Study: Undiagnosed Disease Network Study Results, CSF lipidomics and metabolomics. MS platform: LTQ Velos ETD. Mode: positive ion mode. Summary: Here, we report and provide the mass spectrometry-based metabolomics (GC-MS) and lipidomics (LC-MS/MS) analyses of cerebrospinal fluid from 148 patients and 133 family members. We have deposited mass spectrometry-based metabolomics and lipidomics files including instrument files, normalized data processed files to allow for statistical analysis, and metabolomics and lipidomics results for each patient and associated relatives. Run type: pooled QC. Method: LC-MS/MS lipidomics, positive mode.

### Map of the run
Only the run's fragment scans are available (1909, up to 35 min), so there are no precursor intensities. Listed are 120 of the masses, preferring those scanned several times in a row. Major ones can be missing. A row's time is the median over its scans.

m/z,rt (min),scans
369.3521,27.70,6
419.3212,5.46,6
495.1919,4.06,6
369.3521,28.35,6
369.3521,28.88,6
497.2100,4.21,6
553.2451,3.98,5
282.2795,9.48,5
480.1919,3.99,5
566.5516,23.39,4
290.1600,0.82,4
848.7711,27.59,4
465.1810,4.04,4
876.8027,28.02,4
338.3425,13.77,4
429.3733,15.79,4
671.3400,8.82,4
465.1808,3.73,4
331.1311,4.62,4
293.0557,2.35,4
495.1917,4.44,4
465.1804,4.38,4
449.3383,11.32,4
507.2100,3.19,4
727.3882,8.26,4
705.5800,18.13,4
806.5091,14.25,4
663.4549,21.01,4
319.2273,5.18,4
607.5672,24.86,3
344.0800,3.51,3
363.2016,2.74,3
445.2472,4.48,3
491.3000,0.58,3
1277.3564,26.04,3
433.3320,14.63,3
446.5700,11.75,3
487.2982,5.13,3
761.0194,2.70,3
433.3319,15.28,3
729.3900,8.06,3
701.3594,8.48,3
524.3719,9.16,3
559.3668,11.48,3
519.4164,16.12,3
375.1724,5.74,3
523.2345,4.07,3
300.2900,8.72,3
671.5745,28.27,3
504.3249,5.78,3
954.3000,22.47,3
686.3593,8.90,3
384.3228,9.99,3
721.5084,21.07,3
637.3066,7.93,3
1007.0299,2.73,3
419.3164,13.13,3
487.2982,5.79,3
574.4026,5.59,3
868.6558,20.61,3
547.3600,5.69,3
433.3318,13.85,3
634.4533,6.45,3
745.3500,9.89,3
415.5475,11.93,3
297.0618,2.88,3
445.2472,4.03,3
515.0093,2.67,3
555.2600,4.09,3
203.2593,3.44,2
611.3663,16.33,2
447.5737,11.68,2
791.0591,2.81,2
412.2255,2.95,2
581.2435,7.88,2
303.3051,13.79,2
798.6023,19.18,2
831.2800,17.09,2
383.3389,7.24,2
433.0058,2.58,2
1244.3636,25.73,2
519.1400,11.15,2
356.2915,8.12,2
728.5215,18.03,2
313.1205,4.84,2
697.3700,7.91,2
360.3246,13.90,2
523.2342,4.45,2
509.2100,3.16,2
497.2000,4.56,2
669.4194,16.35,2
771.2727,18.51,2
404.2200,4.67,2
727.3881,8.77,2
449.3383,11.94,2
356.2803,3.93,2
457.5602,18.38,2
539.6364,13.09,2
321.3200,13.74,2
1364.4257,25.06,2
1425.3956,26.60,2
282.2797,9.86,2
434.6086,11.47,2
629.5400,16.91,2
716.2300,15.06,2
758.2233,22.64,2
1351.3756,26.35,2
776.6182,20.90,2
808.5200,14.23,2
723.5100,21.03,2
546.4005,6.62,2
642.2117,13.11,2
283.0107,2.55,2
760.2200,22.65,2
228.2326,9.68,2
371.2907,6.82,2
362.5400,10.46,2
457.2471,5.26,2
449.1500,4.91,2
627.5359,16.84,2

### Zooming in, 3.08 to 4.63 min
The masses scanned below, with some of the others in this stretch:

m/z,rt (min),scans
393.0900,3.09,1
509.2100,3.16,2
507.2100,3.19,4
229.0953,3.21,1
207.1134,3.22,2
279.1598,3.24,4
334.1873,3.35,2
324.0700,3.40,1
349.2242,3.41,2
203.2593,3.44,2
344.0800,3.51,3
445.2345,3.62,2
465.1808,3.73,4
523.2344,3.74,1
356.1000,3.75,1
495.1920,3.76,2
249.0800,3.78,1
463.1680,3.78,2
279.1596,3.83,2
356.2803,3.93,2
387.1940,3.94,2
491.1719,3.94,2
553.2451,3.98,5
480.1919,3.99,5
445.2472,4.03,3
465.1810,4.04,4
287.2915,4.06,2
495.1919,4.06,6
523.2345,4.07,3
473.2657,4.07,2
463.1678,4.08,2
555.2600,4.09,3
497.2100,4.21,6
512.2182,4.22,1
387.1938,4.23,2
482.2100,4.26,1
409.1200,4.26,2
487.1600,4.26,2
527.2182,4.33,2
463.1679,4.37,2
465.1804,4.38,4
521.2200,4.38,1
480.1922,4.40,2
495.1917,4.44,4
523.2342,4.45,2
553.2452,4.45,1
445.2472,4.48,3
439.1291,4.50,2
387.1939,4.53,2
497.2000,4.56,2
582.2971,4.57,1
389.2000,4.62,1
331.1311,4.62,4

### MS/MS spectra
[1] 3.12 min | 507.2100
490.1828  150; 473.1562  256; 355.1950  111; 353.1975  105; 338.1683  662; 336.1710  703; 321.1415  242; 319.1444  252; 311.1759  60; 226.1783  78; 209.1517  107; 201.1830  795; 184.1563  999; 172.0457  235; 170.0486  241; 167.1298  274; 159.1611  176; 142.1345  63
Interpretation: Mass differences fit NH3 to 490.1828. By mass alone: 159.1611 C7H19N4+. No confident formula. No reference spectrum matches.

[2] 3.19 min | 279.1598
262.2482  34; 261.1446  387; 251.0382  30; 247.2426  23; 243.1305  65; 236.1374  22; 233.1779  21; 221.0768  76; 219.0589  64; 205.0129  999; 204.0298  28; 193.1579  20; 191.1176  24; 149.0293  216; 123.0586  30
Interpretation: The ion is C16H23O4+. This scan alone may not settle the call. Some main peaks are unassigned, so the spectrum may be mixed.

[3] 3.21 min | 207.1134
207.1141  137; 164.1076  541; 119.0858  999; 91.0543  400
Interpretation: Best structure, with high confidence: Pheneturide, CCC(C(=O)NC(N)=O)c1ccccc1 (C11H14N2O2, [M+H]+). Confidence 0.91.
Peaks:
91.0543 C7H7+ benzyl/tropylium
119.0858 C9H11+ (*C(CC)c1ccccc1)
164.1076 C10H14NO+ (HNCO lost)
207.1141 precursor
Possible structures for C11H14N2O2 [M+H]+ (probability):
Pheneturide, CCC(C(=O)NC(N)=O)c1ccccc1, p=91%
N-carbamoyl-2-methyl-3-phenylpropanamide, CC(Cc1ccccc1)C(=O)NC(N)=O, p=3%
something else, p=6%

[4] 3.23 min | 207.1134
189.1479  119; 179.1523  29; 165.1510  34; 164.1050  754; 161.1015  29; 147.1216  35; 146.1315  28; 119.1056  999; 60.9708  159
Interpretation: Ion formula probably C11H15N2O2+. Some main peaks are unassigned, so the spectrum may be mixed.

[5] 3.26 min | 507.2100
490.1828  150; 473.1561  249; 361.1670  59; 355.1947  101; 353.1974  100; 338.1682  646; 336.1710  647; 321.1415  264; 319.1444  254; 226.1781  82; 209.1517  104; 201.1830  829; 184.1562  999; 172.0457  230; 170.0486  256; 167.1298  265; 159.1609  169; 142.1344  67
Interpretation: Mass differences fit NH3 to 490.1828. By mass alone: 167.1298 C8H15N4+, 159.1609 C7H19N4+, 142.1344 C7H16N3+. No confident formula. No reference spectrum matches.

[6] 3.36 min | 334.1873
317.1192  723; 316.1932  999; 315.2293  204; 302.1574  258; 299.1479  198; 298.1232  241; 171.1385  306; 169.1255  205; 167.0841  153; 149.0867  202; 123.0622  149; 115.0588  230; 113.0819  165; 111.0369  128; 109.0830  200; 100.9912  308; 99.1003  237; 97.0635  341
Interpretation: Ion formula probably C15H28NO7+. This scan alone may not settle the call.

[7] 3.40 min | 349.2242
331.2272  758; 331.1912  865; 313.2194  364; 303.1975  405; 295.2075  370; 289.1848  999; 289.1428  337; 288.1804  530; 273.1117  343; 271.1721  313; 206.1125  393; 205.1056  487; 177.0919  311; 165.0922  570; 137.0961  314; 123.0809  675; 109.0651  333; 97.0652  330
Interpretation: By mass alone: 123.0809 C8H11O+, 109.0651 C7H9O+, 97.0652 C6H9O+. No confident formula. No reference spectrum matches.

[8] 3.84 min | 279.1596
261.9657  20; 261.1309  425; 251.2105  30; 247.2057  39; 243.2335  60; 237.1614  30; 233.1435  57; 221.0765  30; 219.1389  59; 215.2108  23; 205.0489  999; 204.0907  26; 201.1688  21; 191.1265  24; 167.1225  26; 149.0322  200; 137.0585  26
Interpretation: Ion formula probably C16H23O4+. This scan alone may not settle the call. Some main peaks are unassigned, so the spectrum may be mixed.

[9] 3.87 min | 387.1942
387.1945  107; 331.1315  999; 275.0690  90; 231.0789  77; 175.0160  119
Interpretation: Mass differences fit C4H8 to 331.1315. Formula candidates: C19H32O6P+ 0.21. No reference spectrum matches.

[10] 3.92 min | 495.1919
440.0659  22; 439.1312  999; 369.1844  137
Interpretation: Mass differences fit C4H8 to 439.1312. Formula candidates: C30H27N2O5+ 0.40. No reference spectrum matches.

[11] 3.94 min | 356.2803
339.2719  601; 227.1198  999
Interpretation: The ion is C20H38NO4+. This scan alone may not settle the call. Some main peaks are unassigned, so the spectrum may be mixed.

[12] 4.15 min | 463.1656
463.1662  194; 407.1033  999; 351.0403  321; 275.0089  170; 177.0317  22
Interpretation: Mass differences fit C4H8 to 407.1033. Formula candidates: C20H33O8P2+ 0.36. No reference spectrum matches.

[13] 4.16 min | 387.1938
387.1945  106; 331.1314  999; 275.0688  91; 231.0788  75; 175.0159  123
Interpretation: Mass differences fit C4H8 to 331.1314. Formula candidates: C19H32O6P+ 0.55; C24H28NaO3+ 0.09. Top candidate: [M+H]+ of C19H31O6P. If C19H32O6P+: assigned product ions: 331.1314 C15H24O6P+, 275.0688 C11H16O6P+, 231.0788 C10H16O4P+, 175.0159 C6H8O4P+. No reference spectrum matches.

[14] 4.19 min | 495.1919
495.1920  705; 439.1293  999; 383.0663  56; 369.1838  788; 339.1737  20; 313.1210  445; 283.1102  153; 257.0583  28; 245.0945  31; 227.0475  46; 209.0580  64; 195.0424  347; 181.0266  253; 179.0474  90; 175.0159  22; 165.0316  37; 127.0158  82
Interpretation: Mass differences fit C4H8 to 439.1293. Formula candidates: C21H37O9P2+ 0.81. Top candidate: [M+H]+ of C21H36O9P2. If C21H37O9P2+: assigned product ions: 439.1293 C17H29O9P2+, 383.0663 C13H21O9P2+, 369.1838 C19H30O5P+, 313.1210 C15H22O5P+, 283.1102 C14H20O4P+, 227.0475 C10H12O4P+, 209.0580 C7H14O5P+, 195.0424 C6H12O5P+, 181.0266 C5H10O5P+, 179.0474 C6H12O4P+, 127.0158 C2H8O4P+. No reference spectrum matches.

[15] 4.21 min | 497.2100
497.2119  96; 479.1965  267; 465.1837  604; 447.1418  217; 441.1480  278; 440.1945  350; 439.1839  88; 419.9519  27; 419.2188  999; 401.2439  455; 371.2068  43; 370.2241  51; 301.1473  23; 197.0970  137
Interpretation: Mass differences fit CH4O to 465.1837, C4H8 to 441.1480. No confident formula. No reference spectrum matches.

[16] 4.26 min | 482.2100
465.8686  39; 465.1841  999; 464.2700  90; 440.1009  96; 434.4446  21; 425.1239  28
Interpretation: Mass differences fit NH3 to 465.1841. Formula candidates: C26H32N3O4S+ 0.20; C34H28NO2+ 0.16. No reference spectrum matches.

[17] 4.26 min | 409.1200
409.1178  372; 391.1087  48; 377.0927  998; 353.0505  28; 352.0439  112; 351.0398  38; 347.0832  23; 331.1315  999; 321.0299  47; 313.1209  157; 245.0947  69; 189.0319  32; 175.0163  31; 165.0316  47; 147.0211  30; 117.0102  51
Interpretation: Reads as metal adduct ion. Confidence 0.80.

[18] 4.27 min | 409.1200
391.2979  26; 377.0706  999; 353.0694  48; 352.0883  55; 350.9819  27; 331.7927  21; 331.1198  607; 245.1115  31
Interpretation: Reads as metal adduct ion. This scan alone may not settle the call. Confidence 0.79.

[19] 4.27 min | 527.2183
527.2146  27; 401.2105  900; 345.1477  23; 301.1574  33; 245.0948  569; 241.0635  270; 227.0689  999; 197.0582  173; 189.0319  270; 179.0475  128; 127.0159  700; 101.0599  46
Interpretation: Likely formula C22H40O10P2 ([M+H]+, ion C22H41O10P2+). Confidence 0.81.
Peaks:
101.0599 C5H9O2+
127.0159 C2H8O4P+
179.0475 C6H12O4P+
189.0319 C7H10O4P+
197.0582 C6H14O5P+
227.0689 C7H16O6P+
241.0635 C11H14O4P+
245.0948 C11H18O4P+
401.2105 C20H34O6P+
527.2146 precursor
Possible structures for C22H40O10P2 [M+H]+ (probability):
COP(=O)(OC)OCC(CO)(CO)COP(=O)(OC)Oc1ccc(C(C)(C)C)cc1C(C)(C)C (in silico), p=14%
something else, p=86%

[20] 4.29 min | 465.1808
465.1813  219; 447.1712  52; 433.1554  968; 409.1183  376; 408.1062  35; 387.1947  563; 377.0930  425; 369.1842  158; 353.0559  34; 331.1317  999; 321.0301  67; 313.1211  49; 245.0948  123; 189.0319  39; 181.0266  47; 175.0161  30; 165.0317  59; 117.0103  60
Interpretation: Mass differences fit CH4O to 433.1554, C4H8 to 409.1183. Formula candidates: C20H35O8P2+ 0.63. Top candidate: [M+H]+ of C20H34O8P2. If C20H35O8P2+: assigned ions: 447.1712 C20H33O7P2+, 433.1554 C19H31O7P2+, 409.1183 C16H27O8P2+, 377.0930 C15H23O7P2+, 369.1842 C19H30O5P+, 321.0301 C11H15O7P2+, 313.1211 C15H22O5P+, 245.0948 C11H18O4P+, 181.0266 C5H10O5P+, 165.0317 C5H10O4P+. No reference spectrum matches.

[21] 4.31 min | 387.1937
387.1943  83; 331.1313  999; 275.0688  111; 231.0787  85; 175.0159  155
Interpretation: Mass differences fit C4H8 to 331.1313. Formula candidates: C19H32O6P+ 0.56. Top candidate: [M+H]+ of C19H31O6P. If C19H32O6P+: fragment formulas: 331.1313 C15H24O6P+, 275.0688 C11H16O6P+, 231.0787 C10H16O4P+, 175.0159 C6H8O4P+. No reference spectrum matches.

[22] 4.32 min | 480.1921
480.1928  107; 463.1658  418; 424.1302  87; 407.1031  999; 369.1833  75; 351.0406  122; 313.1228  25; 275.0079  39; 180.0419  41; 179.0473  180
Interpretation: Mass differences fit NH3 to 463.1658. No confident formula. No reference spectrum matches.

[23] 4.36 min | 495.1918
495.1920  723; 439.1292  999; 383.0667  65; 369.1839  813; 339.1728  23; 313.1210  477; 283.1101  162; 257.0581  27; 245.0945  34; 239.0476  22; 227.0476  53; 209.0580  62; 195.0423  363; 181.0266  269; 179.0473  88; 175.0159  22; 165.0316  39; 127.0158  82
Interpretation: Mass differences fit C4H8 to 439.1292. Formula candidates: C21H37O9P2+ 0.82. Top candidate: [M+H]+ of C21H36O9P2. If C21H37O9P2+: assigned product ions: 439.1292 C17H29O9P2+, 383.0667 C13H21O9P2+, 369.1839 C19H30O5P+, 313.1210 C15H22O5P+, 283.1101 C14H20O4P+, 227.0476 C10H12O4P+, 209.0580 C7H14O5P+, 195.0423 C6H12O5P+, 181.0266 C5H10O5P+, 179.0473 C6H12O4P+, 127.0158 C2H8O4P+. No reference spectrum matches.

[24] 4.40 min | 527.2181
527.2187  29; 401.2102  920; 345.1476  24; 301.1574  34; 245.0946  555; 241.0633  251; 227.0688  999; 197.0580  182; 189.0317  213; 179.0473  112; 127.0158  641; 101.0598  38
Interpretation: Likely formula C22H40O10P2 ([M+H]+, ion C22H41O10P2+). Confidence 0.81.
Peaks:
127.0158 C2H8O4P+
179.0473 C6H12O4P+
189.0317 C7H10O4P+
197.0580 C6H14O5P+
227.0688 C7H16O6P+
241.0633 C11H14O4P+
245.0946 C11H18O4P+
401.2102 C20H34O6P+
527.2187 precursor
Possible structures for C22H40O10P2 [M+H]+ (probability):
COP(=O)(OC)OCC(CO)(CO)COP(=O)(OC)Oc1ccc(C(C)(C)C)cc1C(C)(C)C (in silico), p=14%
something else, p=86%

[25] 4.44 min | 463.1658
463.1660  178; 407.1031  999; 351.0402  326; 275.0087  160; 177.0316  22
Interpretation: Mass differences fit C4H8 to 407.1031. Formula candidates: C20H33O8P2+ 0.15. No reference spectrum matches.

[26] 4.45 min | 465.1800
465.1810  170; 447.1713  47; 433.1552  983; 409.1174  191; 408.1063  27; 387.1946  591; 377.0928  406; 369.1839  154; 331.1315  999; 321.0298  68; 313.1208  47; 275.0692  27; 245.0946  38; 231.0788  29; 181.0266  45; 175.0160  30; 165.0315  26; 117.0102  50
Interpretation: Mass differences fit CH4O to 433.1552, C4H8 to 409.1174. Formula candidates: C20H35O8P2+ 0.50. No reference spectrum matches.

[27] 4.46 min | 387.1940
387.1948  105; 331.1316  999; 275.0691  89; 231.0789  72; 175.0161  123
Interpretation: Mass differences fit C4H8 to 331.1316. Formula candidates: C19H32O6P+ 0.46. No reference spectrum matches.

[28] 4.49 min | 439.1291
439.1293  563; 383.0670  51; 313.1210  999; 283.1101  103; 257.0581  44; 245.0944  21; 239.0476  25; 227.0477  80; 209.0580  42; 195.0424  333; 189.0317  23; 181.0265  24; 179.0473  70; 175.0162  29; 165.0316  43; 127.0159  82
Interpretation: Formula candidates: C23H25ClNaO5+ 0.13. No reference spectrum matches.

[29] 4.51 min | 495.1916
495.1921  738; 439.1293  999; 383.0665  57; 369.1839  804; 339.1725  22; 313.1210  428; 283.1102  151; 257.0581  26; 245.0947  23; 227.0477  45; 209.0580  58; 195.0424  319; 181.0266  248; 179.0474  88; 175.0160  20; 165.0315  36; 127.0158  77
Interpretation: Mass differences fit C4H8 to 439.1293. Formula candidates: C21H37O9P2+ 0.82. Top candidate: [M+H]+ of C21H36O9P2. If C21H37O9P2+: fragment formulas: 439.1293 C17H29O9P2+, 383.0665 C13H21O9P2+, 369.1839 C19H30O5P+, 313.1210 C15H22O5P+, 283.1102 C14H20O4P+, 227.0477 C10H12O4P+, 209.0580 C7H14O5P+, 195.0424 C6H12O5P+, 181.0266 C5H10O5P+, 179.0474 C6H12O4P+, 127.0158 C2H8O4P+. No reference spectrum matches.

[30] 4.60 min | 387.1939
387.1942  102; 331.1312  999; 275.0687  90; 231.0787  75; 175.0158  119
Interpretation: Ion formula probably C22H23N6O+. This ion alone may not settle the call. Confidence 0.57.
Peaks:
331.1312 C18H15N6O+ (C4H8 lost)
387.1942 precursor

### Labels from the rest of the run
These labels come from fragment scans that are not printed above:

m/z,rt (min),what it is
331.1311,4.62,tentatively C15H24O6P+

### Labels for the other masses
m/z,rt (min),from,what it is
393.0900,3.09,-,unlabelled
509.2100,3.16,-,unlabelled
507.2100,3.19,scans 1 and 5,unlabelled
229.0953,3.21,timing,probably [M+Na]+ of the molecule that gives 207.1134 (Pheneturide)
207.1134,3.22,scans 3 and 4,"Pheneturide, C11H14N2O2 [M+H]+"
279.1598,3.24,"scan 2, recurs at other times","probably C16H23O4+ (the spectrum may be mixed) (perhaps background, or a peak's tail)"
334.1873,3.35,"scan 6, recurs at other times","tentatively C15H28NO7+ (perhaps background, or a peak's tail)"
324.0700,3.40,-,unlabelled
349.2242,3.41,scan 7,unlabelled
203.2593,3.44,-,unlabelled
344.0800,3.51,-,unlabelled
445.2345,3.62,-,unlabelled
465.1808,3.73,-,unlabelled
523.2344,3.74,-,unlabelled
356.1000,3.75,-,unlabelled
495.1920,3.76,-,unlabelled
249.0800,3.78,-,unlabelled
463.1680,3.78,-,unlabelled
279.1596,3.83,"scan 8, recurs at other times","tentatively C16H23O4+ (the spectrum may be mixed) (perhaps background, or a peak's tail)"
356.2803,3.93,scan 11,probably C20H38NO4+ (the spectrum may be mixed)
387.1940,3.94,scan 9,unlabelled
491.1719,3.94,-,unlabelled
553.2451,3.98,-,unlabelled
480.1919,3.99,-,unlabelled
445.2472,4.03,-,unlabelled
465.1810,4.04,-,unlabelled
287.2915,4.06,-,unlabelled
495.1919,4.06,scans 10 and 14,unlabelled
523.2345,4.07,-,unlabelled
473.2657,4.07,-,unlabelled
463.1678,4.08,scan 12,unlabelled
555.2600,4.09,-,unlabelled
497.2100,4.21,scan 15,unlabelled
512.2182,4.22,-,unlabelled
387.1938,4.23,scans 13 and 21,unlabelled
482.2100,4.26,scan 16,unlabelled
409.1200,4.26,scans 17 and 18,probably a metal adduct ion
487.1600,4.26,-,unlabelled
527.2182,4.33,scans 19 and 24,probably C22H40O10P2 [M+H]+
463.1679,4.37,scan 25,unlabelled
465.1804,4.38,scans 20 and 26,unlabelled
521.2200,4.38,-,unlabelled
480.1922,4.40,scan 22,unlabelled
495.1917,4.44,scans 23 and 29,unlabelled
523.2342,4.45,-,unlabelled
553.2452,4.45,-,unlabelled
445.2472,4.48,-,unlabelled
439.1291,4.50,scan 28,unlabelled
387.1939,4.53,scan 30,tentatively C22H23N6O+
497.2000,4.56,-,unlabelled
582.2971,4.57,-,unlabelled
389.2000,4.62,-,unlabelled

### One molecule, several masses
- At 3.22 min, 2 masses probably come from one molecule, Pheneturide (C11H14N2O2): 207.1134 [M+H]+ and 229.0953 [M+Na]+.